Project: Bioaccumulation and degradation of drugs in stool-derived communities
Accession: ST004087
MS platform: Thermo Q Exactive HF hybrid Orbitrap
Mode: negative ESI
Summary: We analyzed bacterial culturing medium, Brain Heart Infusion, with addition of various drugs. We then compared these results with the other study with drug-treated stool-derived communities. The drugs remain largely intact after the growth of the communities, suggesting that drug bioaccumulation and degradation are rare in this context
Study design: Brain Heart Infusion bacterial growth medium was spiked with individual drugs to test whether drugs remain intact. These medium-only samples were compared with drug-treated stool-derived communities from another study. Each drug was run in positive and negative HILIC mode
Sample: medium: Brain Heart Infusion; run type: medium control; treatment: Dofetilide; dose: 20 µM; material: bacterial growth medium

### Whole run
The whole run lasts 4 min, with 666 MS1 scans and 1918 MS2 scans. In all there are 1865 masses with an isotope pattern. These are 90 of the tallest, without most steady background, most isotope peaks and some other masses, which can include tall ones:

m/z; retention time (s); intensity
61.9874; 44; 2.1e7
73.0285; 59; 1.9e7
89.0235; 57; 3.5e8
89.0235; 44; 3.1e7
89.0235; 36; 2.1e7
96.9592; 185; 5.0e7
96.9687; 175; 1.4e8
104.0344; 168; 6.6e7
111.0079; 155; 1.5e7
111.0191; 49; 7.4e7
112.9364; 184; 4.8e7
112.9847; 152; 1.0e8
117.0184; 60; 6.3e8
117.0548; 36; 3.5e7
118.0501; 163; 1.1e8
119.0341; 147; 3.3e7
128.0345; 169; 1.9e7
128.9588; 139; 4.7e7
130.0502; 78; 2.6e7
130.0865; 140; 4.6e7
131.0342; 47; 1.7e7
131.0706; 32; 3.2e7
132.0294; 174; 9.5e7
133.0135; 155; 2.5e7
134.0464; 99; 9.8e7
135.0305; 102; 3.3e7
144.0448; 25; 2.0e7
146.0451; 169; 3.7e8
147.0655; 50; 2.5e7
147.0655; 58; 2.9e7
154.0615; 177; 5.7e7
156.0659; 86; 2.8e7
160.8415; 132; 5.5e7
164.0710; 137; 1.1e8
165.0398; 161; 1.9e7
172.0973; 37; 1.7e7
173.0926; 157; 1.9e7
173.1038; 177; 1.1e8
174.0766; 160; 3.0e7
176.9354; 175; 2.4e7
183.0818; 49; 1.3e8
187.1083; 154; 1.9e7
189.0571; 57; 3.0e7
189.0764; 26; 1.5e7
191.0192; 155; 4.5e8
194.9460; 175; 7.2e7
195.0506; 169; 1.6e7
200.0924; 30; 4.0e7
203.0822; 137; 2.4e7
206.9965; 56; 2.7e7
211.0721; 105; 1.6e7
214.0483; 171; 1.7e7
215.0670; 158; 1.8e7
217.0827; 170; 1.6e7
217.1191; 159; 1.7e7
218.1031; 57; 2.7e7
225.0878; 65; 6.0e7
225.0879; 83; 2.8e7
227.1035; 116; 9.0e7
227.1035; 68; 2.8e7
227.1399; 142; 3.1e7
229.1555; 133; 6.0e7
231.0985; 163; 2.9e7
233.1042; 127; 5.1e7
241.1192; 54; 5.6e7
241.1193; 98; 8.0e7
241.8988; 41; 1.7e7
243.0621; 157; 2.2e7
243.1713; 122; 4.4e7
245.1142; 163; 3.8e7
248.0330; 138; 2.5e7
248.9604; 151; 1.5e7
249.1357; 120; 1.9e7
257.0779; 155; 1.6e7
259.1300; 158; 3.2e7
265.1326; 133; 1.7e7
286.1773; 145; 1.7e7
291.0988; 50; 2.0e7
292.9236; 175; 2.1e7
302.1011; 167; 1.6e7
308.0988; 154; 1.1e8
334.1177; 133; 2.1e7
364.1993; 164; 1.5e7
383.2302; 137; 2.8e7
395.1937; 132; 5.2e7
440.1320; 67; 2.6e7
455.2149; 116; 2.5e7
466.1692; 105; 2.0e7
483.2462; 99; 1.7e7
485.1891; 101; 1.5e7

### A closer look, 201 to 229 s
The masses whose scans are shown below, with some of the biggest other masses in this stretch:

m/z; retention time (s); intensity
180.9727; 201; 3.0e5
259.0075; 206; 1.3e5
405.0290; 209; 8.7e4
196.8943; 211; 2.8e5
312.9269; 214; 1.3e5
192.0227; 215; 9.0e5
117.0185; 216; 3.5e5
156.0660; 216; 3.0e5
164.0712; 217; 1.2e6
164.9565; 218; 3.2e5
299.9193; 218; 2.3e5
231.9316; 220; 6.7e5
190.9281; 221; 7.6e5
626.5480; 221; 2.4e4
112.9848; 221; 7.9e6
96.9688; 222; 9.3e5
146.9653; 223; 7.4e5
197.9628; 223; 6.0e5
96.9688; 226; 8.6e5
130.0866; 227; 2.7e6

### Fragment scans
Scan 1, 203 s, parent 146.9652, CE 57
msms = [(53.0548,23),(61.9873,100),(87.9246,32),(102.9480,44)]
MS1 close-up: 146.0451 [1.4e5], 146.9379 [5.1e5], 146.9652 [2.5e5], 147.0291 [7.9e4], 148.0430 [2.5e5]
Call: Likely inorganic or metal-containing ion. A better scan would help confirm this. (p = 0.77) The spectrum may be mixed.

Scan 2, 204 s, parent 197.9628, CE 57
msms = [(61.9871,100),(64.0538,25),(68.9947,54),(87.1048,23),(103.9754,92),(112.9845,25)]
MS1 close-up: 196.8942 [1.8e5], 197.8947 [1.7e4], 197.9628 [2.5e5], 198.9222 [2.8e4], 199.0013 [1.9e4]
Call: Reads as salt cluster ion (C2NO5F3Na-). (p = 0.97)

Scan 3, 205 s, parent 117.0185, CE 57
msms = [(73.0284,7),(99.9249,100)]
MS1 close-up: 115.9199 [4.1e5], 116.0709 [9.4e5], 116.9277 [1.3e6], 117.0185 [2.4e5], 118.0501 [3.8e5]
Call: Tentative composition C4H5O4-. The spectrum may be mixed.

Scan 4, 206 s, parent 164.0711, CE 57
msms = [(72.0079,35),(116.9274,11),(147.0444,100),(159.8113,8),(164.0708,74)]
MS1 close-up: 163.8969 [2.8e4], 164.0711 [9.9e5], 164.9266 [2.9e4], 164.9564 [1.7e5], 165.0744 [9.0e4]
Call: [M-H]- of C9H11NO2, probably Phenylalanine, NC(Cc1ccccc1)C(=O)O. (p = 0.75). Class: Carboxylic acids and derivatives.
Peaks: m/z 72.0079 C2H2NO2- (loss of C7H8) | m/z 147.0444 C9H7O2- (loss of NH3) | m/z 164.0708 C9H10NO2- (precursor)
Chance of each structure for C9H11NO2 [M-H]-: Phenylalanine, NC(Cc1ccccc1)C(=O)O: 0.75 | not listed: 0.25

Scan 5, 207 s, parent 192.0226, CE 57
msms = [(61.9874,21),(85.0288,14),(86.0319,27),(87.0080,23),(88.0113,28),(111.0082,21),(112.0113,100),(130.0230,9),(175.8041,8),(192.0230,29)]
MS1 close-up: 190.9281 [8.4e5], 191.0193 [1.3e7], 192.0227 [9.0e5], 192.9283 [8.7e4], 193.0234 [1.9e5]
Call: Ion formula C6H7O7-; adduct and structure open. The selected precursor is its M+1 isotope peak.

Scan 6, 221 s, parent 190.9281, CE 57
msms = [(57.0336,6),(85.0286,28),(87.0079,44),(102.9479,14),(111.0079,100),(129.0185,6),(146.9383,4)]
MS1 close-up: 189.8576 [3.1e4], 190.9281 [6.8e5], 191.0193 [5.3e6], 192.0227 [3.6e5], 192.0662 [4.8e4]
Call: Likely inorganic or metal-containing ion. A better scan would help confirm this. (p = 0.78) The spectrum may be mixed.

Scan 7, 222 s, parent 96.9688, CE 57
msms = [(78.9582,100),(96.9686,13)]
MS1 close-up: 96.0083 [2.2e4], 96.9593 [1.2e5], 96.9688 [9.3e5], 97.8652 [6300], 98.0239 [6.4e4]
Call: Tentative composition CH2ClO3-. A better scan would help confirm this. (p = 0.79).
Peaks: m/z 78.9582 CClO2- (loss of H2O) | m/z 96.9686 CH2ClO3- (precursor)

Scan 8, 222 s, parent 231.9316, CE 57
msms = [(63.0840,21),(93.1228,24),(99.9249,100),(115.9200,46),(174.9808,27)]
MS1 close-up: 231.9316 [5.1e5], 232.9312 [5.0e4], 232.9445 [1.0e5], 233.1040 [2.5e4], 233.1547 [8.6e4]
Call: Likely inorganic or metal-containing ion. (p = 0.65)

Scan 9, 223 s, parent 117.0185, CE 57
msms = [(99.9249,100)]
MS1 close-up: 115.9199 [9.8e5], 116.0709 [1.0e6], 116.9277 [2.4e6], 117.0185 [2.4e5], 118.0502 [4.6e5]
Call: Ion formula C4H5O4-; adduct and structure open. The spectrum may be mixed.

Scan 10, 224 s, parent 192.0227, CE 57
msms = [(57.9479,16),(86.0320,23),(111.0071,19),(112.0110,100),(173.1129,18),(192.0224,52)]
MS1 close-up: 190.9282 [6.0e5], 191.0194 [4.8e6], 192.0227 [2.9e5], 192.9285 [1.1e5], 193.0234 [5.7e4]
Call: Tentative composition C6H7O7-. The selected precursor is its M+1 isotope peak.

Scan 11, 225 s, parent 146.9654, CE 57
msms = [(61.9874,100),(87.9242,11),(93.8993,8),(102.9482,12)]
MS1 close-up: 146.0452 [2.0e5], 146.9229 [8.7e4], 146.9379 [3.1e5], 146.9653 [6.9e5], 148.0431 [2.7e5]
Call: Likely inorganic or metal-containing ion. A better scan would help confirm this. (p = 0.75)

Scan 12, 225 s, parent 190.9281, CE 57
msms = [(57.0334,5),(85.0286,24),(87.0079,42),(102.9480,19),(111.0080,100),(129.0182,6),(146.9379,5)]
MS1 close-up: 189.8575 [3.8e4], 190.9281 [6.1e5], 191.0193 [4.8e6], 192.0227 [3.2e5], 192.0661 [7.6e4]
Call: Likely inorganic or metal-containing ion. A better scan would help confirm this. (p = 0.78) The spectrum may be mixed.

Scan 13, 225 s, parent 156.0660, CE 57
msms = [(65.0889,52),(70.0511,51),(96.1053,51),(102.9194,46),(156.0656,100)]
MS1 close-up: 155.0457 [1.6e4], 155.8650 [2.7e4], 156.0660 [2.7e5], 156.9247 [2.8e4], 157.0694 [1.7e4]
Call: Tentative composition C7H10NO3-.

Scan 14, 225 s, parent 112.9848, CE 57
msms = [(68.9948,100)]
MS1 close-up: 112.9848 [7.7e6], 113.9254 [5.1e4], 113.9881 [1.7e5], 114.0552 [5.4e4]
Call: [M-H]- of C2HF3O2, probably Trifluoroacetic acid, O=C(O)C(F)(F)F. (p = 0.77).
Peaks: m/z 68.9948 CF3- (loss of CO2)
Chance of each structure for C2HF3O2 [M-H]-: Trifluoroacetic acid, O=C(O)C(F)(F)F: 0.77 | not listed: 0.23

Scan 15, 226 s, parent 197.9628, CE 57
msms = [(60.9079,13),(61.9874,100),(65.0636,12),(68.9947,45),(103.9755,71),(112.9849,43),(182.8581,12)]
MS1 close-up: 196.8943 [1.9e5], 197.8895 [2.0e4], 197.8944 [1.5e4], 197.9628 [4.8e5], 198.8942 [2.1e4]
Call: Reads as salt cluster ion (C2NO5F3Na-). (p = 0.97)

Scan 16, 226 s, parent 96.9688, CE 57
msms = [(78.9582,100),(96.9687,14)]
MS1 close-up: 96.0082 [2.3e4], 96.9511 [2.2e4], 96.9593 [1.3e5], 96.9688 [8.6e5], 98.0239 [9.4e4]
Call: Tentative composition CH2ClO3-. A better scan would help confirm this. (p = 0.79).
Peaks: m/z 78.9582 CClO2- (loss of H2O) | m/z 96.9687 CH2ClO3- (precursor)

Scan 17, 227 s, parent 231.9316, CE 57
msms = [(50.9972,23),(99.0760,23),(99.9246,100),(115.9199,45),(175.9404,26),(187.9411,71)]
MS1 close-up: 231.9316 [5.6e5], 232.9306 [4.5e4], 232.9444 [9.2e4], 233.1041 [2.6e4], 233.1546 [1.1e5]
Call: Likely inorganic or metal-containing ion. (p = 0.80)

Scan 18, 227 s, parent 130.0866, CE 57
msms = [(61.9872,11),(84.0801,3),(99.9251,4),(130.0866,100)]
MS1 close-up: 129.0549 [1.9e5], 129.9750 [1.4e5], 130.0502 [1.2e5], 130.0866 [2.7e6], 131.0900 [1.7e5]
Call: Tentative composition C6H12NO2-.

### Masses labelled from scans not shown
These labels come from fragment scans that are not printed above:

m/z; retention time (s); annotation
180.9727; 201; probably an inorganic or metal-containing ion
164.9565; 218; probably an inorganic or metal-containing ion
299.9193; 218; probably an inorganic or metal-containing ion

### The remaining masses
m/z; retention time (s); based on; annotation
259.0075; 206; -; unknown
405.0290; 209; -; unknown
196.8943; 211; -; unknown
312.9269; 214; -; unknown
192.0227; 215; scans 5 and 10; perhaps an isotope peak of C6H7O7-
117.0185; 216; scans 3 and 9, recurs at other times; tentatively C4H5O4- (the spectrum may be mixed) (perhaps background, or a peak's tail)
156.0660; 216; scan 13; tentatively C7H10NO3-
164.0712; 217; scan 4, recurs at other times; likely Phenylalanine, C9H11NO2 [M-H]- (perhaps background, or a peak's tail)
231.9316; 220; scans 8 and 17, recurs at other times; probably an inorganic or metal-containing ion (perhaps background, or a peak's tail)
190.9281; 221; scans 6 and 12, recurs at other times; probably an inorganic or metal-containing ion (perhaps background, or a peak's tail)
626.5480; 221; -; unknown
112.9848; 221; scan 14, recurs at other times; likely Trifluoroacetic acid, C2HF3O2 [M-H]-, usually a lab contaminant (perhaps background, or a peak's tail)
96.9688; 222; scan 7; tentatively CH2ClO3-
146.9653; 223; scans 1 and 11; probably an inorganic or metal-containing ion
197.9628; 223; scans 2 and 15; probably a salt cluster ion
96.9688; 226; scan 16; tentatively CH2ClO3-
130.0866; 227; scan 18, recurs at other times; tentatively C6H12NO2- (perhaps background, or a peak's tail)